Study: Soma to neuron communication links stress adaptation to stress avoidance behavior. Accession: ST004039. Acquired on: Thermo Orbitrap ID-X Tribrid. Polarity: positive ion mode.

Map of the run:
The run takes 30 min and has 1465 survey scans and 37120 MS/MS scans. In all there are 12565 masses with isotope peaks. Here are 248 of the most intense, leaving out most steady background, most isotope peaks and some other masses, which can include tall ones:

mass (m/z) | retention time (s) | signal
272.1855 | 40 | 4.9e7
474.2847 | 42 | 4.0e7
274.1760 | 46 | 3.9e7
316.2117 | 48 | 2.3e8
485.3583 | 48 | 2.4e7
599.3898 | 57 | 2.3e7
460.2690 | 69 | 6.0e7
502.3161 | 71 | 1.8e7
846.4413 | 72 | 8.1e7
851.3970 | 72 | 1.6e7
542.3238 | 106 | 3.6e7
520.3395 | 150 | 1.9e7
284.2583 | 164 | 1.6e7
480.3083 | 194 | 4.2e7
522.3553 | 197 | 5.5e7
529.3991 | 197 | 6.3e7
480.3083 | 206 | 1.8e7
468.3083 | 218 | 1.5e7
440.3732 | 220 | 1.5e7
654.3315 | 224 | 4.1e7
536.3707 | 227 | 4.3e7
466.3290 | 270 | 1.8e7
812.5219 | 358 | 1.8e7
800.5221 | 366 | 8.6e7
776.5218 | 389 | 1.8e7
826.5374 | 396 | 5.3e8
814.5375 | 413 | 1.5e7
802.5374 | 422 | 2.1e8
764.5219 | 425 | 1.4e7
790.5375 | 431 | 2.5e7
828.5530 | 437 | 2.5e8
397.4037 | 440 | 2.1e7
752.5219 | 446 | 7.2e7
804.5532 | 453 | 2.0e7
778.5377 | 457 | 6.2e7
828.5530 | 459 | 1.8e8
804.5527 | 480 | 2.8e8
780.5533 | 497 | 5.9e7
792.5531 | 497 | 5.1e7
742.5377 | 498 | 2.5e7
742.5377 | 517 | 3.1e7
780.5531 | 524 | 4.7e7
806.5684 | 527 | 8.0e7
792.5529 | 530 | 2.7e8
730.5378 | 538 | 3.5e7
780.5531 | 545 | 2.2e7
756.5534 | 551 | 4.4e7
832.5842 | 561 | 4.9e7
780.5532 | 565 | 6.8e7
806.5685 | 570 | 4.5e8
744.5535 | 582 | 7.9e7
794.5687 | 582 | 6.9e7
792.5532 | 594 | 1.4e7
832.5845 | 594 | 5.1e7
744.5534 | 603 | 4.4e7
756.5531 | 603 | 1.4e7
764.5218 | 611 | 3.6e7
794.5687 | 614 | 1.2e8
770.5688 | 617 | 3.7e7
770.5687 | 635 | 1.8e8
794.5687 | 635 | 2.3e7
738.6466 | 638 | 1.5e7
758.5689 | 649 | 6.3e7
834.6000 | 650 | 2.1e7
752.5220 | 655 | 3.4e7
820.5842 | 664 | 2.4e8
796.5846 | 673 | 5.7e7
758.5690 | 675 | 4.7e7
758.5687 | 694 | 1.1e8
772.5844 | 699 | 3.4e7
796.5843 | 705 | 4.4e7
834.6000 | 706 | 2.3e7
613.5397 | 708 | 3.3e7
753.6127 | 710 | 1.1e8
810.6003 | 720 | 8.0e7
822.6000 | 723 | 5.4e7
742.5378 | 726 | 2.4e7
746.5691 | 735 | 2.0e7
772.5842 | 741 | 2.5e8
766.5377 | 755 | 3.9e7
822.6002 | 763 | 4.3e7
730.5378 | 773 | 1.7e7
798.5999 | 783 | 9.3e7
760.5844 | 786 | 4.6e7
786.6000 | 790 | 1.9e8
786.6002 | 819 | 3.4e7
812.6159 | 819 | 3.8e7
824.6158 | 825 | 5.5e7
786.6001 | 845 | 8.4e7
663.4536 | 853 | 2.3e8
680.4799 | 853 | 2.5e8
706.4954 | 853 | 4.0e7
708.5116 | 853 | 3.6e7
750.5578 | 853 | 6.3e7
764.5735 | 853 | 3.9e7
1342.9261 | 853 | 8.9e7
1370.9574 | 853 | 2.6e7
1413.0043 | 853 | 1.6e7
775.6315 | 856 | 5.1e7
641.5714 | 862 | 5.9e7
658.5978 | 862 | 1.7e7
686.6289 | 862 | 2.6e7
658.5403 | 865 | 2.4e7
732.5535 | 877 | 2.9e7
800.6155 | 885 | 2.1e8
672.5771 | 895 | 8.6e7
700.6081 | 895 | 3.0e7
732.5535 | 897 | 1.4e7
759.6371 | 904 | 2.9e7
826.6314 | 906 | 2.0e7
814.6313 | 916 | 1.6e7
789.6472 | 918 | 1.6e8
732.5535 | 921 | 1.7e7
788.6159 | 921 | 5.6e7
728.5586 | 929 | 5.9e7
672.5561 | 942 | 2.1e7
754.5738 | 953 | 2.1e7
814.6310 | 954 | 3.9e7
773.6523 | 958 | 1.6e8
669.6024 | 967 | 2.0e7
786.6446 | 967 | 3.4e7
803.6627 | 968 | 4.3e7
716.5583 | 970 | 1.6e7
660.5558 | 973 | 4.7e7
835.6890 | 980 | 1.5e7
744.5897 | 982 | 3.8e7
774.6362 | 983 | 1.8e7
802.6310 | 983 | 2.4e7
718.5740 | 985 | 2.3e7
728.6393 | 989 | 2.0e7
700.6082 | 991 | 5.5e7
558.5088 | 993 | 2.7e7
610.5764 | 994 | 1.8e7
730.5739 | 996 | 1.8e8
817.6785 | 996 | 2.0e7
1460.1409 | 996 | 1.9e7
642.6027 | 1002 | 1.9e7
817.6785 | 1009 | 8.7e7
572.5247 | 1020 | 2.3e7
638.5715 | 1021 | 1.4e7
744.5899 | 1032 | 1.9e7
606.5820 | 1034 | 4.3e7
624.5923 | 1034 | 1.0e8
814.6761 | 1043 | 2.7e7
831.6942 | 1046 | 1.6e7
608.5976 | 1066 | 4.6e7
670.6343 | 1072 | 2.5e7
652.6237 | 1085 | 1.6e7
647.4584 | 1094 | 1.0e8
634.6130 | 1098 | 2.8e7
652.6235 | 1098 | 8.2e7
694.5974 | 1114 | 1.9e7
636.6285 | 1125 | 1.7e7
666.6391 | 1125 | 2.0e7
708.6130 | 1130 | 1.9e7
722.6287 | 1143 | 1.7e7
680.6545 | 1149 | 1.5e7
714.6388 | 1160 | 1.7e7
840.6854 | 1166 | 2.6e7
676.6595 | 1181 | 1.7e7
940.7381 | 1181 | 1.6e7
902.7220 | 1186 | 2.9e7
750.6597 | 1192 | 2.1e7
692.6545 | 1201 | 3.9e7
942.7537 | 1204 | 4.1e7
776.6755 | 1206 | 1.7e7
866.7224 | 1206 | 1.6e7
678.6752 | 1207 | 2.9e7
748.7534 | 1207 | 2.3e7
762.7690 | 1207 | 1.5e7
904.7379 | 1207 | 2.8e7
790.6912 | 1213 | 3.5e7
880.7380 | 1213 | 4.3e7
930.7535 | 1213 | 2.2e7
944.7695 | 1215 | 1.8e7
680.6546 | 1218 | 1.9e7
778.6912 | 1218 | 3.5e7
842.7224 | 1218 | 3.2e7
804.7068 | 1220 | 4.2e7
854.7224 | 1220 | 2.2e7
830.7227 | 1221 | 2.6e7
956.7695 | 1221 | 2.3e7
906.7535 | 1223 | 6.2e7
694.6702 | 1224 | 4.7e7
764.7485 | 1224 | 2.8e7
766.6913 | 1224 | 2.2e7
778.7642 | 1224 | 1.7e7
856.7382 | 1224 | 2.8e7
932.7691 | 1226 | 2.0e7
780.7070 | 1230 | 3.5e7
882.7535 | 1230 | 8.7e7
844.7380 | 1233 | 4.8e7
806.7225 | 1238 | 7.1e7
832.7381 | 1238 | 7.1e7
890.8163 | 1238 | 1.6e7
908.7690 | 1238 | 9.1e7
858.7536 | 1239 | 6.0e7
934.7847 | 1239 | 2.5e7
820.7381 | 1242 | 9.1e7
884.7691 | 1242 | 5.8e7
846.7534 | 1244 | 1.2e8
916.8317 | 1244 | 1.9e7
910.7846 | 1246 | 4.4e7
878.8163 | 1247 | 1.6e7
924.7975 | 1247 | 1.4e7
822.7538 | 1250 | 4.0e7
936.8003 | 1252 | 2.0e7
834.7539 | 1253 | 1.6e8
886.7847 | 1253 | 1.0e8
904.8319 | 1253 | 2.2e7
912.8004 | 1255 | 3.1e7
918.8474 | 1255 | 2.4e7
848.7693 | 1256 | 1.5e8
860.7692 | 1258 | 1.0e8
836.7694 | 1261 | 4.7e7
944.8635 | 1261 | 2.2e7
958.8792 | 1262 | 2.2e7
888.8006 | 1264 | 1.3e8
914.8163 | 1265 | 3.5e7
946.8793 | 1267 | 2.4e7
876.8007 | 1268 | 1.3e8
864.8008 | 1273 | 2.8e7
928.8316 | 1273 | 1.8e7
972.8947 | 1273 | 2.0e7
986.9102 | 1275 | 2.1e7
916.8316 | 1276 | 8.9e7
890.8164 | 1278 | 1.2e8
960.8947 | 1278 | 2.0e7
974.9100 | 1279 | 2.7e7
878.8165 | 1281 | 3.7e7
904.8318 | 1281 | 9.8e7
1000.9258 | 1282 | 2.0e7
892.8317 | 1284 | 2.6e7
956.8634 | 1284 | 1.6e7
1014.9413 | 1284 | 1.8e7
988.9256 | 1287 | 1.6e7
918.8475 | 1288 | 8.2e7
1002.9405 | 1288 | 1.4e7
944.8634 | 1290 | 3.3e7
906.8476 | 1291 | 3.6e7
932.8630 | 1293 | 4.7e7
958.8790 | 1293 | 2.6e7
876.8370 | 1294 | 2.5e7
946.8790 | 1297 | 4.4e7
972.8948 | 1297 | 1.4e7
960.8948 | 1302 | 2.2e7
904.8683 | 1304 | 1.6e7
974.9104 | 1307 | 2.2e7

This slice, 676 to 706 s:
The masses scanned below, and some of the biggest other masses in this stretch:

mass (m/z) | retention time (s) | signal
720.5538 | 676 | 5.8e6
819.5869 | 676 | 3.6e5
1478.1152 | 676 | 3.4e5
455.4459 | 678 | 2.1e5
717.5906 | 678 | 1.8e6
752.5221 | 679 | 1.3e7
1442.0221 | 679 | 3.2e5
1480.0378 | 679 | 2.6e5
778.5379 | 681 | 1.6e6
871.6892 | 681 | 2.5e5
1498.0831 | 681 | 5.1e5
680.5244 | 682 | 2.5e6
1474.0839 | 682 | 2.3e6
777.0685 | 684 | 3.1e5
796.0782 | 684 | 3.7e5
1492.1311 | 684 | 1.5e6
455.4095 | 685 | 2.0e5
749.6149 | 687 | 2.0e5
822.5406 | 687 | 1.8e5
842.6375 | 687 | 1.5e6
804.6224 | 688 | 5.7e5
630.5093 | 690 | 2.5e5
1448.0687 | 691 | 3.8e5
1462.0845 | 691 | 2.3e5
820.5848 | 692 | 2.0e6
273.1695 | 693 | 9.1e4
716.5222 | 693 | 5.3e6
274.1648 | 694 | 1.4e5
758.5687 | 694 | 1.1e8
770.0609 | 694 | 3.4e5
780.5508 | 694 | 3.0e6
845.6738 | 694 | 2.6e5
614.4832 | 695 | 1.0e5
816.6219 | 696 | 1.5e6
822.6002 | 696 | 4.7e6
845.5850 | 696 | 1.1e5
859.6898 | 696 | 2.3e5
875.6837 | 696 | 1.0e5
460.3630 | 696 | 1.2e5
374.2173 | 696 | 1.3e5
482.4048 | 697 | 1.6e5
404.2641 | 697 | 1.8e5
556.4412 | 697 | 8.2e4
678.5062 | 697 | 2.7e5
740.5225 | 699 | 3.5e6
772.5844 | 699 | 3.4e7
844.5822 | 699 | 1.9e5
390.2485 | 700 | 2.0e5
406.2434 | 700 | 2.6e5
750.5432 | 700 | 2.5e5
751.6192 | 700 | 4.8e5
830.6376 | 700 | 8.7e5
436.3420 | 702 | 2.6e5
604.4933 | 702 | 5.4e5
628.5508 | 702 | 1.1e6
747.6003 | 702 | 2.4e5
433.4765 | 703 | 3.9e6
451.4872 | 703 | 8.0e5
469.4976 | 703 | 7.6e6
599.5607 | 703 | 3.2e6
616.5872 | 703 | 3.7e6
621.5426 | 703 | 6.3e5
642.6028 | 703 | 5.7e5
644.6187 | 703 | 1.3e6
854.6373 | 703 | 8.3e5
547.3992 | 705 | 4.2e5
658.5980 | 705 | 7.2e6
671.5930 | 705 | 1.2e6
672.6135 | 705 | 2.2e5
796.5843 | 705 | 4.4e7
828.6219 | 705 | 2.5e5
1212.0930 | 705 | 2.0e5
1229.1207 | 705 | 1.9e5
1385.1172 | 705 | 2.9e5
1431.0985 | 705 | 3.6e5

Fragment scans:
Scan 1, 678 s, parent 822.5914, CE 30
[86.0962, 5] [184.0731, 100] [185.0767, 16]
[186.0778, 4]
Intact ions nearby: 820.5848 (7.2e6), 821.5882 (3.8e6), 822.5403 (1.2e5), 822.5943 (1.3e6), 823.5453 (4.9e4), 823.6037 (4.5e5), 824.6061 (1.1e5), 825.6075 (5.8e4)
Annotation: Ion formula probably C47H83NO8P+.

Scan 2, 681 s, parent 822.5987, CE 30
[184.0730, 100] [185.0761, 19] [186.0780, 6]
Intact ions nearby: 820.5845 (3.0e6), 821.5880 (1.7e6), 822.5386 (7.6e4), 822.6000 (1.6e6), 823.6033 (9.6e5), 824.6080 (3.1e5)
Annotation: Ion formula C47H85NO8P+; adduct and structure open. Likely class: Glycerophospholipids.
Peaks: 184.0730 C5H15NO4P+

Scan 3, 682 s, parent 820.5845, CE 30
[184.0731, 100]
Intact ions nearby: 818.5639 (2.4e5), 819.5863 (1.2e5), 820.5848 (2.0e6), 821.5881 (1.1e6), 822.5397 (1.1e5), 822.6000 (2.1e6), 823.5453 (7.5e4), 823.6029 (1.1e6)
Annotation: Ion formula C47H83NO8P+; adduct and structure open. Likely class: Glycerophospholipids.
Peaks: 184.0731 C5H15NO4P+

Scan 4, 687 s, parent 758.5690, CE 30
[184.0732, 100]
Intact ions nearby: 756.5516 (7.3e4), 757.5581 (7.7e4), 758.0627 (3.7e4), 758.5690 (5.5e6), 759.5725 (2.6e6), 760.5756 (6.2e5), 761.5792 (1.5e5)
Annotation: [M+H]+ of PC 34:2, C42H80NO8P.
Peaks: 184.0732 C5H15NO4P+

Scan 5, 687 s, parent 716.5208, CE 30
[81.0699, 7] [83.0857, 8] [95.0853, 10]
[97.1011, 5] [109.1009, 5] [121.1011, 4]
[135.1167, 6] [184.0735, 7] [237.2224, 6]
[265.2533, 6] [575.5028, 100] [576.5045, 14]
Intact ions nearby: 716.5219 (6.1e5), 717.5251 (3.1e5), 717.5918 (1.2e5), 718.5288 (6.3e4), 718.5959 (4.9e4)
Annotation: Ion formula C39H75NO8P+; adduct and structure open. Likely class: Glycerophospholipids.
Peaks: 575.5028 C37H67O4+; 184.0735 C5H15NO4P+; 135.1167 C10H15+; 121.1011 C9H13+; 109.1009 C8H13+; 97.1011 C7H13+; 95.0853 C7H11+; 83.0857 C6H11+; 81.0699 C6H9+

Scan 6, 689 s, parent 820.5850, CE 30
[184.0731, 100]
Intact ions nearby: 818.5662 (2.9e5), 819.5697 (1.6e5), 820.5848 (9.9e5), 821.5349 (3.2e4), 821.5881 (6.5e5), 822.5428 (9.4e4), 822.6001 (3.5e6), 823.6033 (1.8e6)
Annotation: C47H83NO8P+; most likely C47H82NO8P as [M+H]+. No structure assigned. Likely class: Glycerophospholipids.
Peaks: 184.0731 C5H15NO4P+

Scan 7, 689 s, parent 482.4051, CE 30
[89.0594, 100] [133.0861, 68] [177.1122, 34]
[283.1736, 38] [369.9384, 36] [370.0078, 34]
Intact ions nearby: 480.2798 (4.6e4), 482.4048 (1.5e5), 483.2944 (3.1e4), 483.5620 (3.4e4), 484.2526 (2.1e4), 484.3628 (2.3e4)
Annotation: C25H56NO7+; most likely C25H52O7 as [M+NH4]+. No structure assigned. Likely class: Organooxygen compounds.
Peaks: 283.1736 C12H27O7+
Ranked candidates for C25H52O7 [M+NH4]+: 28% CCCCCCCCCCCCCOCCOCCOCCOCCOCCOCCO; 6% CCCCCCCCCCCC(C)OCCOCCOCCOCCOCCOCCO (in silico); 66% something else

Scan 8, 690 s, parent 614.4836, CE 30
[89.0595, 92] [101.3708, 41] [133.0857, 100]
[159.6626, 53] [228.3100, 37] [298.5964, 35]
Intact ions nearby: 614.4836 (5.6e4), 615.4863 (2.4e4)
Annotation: C31H68NO10+; most likely C31H64O10 as [M+NH4]+. No structure assigned. Likely class: Organooxygen compounds.
Peaks: 133.0857 C6H13O3+; 89.0595 C4H9O2+

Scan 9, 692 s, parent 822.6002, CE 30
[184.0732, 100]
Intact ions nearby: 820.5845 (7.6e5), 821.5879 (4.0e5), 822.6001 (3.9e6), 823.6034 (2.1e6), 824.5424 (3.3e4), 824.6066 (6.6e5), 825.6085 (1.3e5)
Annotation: Ion formula probably C47H85NO8P+.
Peaks: 184.0732 C5H15NO4P+

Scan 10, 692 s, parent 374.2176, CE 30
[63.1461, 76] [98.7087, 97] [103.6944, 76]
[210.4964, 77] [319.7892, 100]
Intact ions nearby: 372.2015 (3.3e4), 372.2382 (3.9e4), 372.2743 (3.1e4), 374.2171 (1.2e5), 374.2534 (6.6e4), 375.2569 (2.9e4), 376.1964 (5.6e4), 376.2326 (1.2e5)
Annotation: Ion formula probably C18H32NO7+. A better scan would help confirm this. Some main peaks are unassigned, so the spectrum may be mixed.

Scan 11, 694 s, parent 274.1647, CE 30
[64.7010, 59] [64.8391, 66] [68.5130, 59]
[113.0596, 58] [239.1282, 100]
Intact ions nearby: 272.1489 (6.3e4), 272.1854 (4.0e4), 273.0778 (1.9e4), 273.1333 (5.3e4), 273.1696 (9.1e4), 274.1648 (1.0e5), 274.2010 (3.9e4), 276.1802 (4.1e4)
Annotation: Ion formula C13H24NO5+; adduct and structure open. A better scan would help confirm this.

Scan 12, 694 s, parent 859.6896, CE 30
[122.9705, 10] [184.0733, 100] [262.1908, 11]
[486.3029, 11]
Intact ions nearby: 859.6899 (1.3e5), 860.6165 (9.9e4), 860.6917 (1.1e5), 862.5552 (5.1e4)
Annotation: C48H96N2O8P+; most likely C48H92NO8P as [M+NH4]+. No structure assigned. Likely class: Glycerophospholipids.
Peaks: 184.0733 C5H15NO4P+

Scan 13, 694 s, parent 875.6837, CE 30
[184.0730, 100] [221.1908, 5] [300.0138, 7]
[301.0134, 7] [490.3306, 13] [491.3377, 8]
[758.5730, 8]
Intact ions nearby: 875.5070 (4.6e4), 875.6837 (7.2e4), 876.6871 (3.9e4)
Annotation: Ion formula probably C48H96N2O9P+.
Peaks: 184.0730 C5H15NO4P+

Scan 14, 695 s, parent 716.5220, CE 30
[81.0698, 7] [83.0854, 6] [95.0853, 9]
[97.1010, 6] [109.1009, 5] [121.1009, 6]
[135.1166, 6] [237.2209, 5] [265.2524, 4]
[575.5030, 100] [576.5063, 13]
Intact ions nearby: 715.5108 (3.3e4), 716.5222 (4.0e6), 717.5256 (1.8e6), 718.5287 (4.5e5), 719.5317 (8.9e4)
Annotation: Lipid: PE 34:2 (C39H74NO8P, [M+H]+).
Peaks: 575.5030 C37H67O4+; 265.2524 C18H33O+; 237.2209 C16H29O+; 135.1166 C10H15+; 121.1009 C9H13+; 109.1009 C8H13+; 97.1010 C7H13+; 95.0853 C7H11+; 83.0854 C6H11+; 81.0698 C6H9+

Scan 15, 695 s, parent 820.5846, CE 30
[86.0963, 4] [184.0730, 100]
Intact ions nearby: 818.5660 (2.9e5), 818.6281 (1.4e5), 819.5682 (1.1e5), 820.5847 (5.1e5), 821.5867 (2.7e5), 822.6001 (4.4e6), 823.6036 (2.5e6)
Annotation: C47H83NO8P+; most likely C47H82NO8P as [M+H]+. No structure assigned. Likely class: Glycerophospholipids.
Peaks: 184.0730 C5H15NO4P+; 86.0963 C5H12N+

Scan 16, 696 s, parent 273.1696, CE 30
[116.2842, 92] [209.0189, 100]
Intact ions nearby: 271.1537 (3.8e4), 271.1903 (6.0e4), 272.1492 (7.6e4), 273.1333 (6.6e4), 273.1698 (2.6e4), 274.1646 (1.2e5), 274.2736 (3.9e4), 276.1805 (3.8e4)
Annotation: Ion formula probably C14H25O5+. This ion alone may not settle the call. Some main peaks are unassigned, so the spectrum may be mixed. The spectrum may be mixed.

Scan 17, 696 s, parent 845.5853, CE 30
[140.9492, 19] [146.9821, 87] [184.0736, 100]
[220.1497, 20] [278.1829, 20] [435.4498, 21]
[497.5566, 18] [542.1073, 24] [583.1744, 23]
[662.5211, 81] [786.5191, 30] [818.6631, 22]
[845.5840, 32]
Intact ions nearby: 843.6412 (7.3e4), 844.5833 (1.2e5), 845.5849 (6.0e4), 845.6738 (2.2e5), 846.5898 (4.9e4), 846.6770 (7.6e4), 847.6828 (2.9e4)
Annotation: Ion formula C47H84NNaO8P+; adduct and structure open. Likely class: Glycerophospholipids. The selected precursor is its M+1 isotope peak. The spectrum may be mixed.

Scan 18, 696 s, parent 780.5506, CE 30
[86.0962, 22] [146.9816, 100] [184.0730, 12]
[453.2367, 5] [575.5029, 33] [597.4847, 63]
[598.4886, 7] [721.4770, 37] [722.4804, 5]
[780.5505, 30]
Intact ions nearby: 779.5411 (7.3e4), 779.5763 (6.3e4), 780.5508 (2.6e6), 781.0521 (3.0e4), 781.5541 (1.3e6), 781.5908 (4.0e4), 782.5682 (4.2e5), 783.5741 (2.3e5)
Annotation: Ion formula C42H80NNaO8P+; adduct and structure open. Likely class: Glycerophospholipids.
Peaks: 780.5505 precursor; 721.4770 C39H71NaO8P+ (C3H9N lost); 575.5029 C37H67O4+; 453.2367 C22H39NaO6P+; 146.9816 C2H5NaO4P+; 86.0962 C5H12N+

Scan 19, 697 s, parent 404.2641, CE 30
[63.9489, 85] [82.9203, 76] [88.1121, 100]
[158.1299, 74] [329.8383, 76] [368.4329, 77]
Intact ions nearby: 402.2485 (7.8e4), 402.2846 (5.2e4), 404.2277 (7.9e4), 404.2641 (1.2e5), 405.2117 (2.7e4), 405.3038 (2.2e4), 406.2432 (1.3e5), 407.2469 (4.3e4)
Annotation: Ion formula probably C20H38NO7+. This ion alone may not settle the call. Some main peaks are unassigned, so the spectrum may be mixed.

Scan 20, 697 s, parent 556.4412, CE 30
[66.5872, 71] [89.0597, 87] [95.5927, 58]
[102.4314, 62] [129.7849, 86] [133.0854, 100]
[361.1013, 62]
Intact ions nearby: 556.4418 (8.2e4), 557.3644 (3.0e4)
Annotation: [M+NH4]+ of C28H58O9; a weak lead is Octaethylene glycol monododecyl ether, CCCCCCCCCCCCOCCOCCOCCOCCOCCOCCOCCOCCO or something close to it. Some main peaks are unassigned, so the spectrum may be mixed.

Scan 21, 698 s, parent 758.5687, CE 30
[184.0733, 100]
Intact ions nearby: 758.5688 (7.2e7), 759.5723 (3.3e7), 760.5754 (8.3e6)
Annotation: C42H81NO8P+; most likely C42H80NO8P as [M+H]+. No structure assigned. Likely class: Glycerophospholipids.
Peaks: 184.0733 C5H15NO4P+

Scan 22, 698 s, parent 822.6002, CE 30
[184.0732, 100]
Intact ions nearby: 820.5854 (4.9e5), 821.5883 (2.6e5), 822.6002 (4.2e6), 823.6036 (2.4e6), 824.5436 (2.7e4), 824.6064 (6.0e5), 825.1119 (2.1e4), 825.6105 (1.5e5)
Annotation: Ion formula probably C47H85NO8P+.
Peaks: 184.0732 C5H15NO4P+

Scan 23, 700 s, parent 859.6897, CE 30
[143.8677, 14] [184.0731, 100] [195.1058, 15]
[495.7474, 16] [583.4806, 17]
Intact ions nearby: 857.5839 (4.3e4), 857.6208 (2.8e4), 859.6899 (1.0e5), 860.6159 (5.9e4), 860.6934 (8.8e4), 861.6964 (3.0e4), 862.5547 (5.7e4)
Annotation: C48H96N2O8P+; most likely C48H92NO8P as [M+NH4]+. No structure assigned.
Peaks: 583.4806 C30H68N2O6P+; 184.0731 C5H15NO4P+

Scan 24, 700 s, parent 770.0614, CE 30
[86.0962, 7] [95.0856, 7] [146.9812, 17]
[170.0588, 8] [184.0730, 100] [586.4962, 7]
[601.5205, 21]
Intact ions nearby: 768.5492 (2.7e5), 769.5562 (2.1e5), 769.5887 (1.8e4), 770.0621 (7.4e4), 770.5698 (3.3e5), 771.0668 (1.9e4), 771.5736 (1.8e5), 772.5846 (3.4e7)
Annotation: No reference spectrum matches. Formula: undetermined. Small ions: 95.0856 C7H11+, 86.0962 C5H12N+. The spectrum may be mixed.

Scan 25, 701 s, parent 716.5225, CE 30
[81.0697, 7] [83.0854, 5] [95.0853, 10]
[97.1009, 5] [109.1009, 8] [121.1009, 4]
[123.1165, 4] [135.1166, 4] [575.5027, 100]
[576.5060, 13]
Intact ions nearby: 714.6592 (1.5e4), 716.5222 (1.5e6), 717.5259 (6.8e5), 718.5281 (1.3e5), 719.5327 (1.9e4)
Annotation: Fragments are those of a phosphatidylethanolamine. Mass fits PE 34:2, C39H74NO8P, as [M+H]+. Sum composition; the individual chains are not resolved.
Peaks: 575.5027 C37H67O4+; 135.1166 C10H15+; 123.1165 C9H15+; 121.1009 C9H13+; 109.1009 C8H13+; 97.1009 C7H13+; 95.0853 C7H11+; 83.0854 C6H11+; 81.0697 C6H9+

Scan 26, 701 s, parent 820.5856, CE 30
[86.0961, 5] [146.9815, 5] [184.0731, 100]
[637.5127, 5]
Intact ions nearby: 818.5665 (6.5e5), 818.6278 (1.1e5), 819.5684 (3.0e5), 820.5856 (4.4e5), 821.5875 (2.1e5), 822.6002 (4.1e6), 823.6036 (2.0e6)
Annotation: C47H83NO8P+; most likely C47H82NO8P as [M+H]+. No structure assigned. Likely class: Glycerophospholipids.
Peaks: 184.0731 C5H15NO4P+; 86.0961 C5H12N+

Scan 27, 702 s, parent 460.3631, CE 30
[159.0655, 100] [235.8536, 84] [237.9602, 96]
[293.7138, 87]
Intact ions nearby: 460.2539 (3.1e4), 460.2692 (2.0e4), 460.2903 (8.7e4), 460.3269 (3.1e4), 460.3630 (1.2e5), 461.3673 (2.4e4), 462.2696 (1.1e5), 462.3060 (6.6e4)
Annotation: Ion formula C25H50NO6+; adduct and structure open. A better scan would help confirm this. Some main peaks are unassigned, so the spectrum may be mixed. The spectrum may be mixed.

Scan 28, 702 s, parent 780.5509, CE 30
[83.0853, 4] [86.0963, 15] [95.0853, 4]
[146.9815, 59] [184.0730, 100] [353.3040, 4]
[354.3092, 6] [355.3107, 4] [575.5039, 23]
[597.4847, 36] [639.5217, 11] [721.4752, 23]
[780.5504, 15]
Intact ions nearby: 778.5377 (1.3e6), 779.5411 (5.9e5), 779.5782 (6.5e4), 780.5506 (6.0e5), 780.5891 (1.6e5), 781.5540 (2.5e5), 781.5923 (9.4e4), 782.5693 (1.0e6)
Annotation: Ion formula C42H80NNaO8P+; adduct and structure open. Likely class: Glycerophospholipids.
Peaks: 780.5504 precursor; 721.4752 C39H71NaO8P+ (C3H9N lost); 353.3040 C22H41O3+; 146.9815 C2H5NaO4P+; 95.0853 C7H11+; 86.0963 C5H12N+; 83.0853 C6H11+

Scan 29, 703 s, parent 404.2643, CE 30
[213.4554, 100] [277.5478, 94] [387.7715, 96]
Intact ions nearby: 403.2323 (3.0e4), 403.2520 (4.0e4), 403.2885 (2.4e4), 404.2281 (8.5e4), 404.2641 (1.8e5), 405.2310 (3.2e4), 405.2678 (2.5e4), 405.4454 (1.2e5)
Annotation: Ion formula probably C20H38NO7+. This ion alone may not settle the call. Some main peaks are unassigned, so the spectrum may be mixed.

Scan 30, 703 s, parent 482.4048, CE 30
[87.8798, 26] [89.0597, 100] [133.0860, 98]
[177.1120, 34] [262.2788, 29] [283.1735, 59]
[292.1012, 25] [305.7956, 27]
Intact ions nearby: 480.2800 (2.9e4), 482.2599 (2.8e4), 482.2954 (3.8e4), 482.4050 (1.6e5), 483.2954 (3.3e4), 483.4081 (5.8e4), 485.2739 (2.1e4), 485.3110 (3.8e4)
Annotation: [M+NH4]+ of C25H52O7; a weak lead is CCCCCCCCCCCCCOCCOCCOCCOCCOCCOCCO or something close to it. Likely class: Organooxygen compounds.
Peaks: 283.1735 C12H27O7+
Ranked candidates for C25H52O7 [M+NH4]+: 44% CCCCCCCCCCCCCOCCOCCOCCOCCOCCOCCO; 56% something else

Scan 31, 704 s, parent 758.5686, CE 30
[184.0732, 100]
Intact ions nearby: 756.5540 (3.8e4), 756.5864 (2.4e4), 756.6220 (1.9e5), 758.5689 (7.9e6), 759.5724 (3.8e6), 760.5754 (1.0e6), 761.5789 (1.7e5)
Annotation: [M+H]+ of PC 34:2, C42H80NO8P.
Peaks: 184.0732 C5H15NO4P+

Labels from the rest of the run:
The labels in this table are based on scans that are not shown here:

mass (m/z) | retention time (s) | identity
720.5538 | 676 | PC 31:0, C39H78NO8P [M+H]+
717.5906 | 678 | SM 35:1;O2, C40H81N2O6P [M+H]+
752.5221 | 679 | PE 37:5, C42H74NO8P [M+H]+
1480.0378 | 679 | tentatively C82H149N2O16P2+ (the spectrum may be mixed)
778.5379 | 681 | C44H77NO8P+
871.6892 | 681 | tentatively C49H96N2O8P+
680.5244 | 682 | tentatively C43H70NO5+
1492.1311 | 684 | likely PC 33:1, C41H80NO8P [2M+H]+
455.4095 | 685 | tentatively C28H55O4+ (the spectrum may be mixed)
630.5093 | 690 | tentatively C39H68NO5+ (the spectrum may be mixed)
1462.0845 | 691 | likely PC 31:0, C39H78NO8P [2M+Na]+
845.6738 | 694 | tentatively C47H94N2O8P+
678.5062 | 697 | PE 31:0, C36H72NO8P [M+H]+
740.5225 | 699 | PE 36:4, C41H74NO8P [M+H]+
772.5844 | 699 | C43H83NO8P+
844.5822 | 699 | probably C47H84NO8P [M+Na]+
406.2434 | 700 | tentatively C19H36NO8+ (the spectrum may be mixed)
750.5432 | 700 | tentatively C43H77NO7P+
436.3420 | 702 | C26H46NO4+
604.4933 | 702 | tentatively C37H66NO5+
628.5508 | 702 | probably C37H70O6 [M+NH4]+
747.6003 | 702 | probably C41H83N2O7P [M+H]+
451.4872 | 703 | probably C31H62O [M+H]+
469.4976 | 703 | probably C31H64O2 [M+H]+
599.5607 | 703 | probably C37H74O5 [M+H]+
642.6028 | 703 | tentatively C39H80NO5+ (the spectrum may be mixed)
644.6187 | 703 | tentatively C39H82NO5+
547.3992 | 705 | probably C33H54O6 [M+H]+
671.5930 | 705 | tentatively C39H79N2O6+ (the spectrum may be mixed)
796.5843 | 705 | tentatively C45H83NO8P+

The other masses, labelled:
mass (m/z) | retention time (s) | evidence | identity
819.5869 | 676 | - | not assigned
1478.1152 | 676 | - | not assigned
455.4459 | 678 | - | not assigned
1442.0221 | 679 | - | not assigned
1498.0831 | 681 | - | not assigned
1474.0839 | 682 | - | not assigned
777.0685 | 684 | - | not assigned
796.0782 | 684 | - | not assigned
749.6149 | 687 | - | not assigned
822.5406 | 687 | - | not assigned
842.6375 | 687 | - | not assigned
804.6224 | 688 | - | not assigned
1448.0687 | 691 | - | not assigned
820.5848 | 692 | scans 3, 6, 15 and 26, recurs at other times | probably C47H82NO8P [M+H]+ (perhaps background, or a peak's tail)
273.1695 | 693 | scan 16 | tentatively C14H25O5+ (the spectrum may be mixed)
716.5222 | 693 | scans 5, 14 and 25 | PE 34:2, C39H74NO8P [M+H]+
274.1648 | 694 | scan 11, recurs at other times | probably C13H24NO5+ (perhaps background, or a peak's tail)
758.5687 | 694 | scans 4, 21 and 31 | PC 34:2, C42H80NO8P [M+H]+
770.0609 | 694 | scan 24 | not assigned
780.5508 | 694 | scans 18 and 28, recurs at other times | C42H80NNaO8P+ (perhaps background, or a peak's tail)
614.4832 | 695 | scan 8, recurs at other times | probably C31H64O10 [M+NH4]+ (perhaps background, or a peak's tail)
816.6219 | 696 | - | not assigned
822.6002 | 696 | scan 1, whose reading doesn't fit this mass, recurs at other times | not assigned (perhaps background, or a peak's tail)
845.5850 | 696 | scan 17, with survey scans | probably an isotope peak of 844.5822
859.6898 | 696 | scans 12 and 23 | probably C48H92NO8P [M+NH4]+
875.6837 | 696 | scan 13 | tentatively C48H96N2O9P+
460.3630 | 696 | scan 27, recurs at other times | probably C25H50NO6+ (the spectrum may be mixed) (perhaps background, or a peak's tail)
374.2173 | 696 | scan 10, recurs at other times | tentatively C18H32NO7+ (the spectrum may be mixed) (perhaps background, or a peak's tail)
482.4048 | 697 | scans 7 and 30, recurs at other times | tentatively CCCCCCCCCCCCCOCCOCCOCCOCCOCCOCCO or an isomer, C25H52O7 [M+NH4]+, usually a lab contaminant (perhaps background, or a peak's tail)
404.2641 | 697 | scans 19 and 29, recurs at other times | tentatively C20H38NO7+ (the spectrum may be mixed) (perhaps background, or a peak's tail)
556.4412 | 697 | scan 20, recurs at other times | tentatively Octaethylene glycol monododecyl ether or an isomer, C28H58O9 [M+NH4]+ (the spectrum may be mixed), usually a lab contaminant (perhaps background, or a peak's tail)
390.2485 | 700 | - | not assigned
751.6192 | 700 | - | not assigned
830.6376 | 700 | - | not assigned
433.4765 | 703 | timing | probably [M+H-2H2O]+ of the molecule that gives 469.4976 (C31H64O2)
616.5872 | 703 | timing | probably [M+NH4]+ of the molecule that gives 599.5607 (C37H74O5)
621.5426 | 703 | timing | probably [M+Na]+ of the molecule that gives 599.5607 (C37H74O5)
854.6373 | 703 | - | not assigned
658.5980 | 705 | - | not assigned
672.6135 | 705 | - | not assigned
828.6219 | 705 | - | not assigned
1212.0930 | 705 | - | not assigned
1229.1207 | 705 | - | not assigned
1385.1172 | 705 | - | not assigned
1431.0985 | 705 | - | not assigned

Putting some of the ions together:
- At 703 s, 2 masses probably come from one molecule, C31H64O2: 469.4976 [M+H]+ and 433.4765 [M+H-2H2O]+.
- At 703 s, 3 masses probably come from one molecule, C37H74O5: 599.5607 [M+H]+, 621.5426 [M+Na]+ and 616.5872 [M+NH4]+.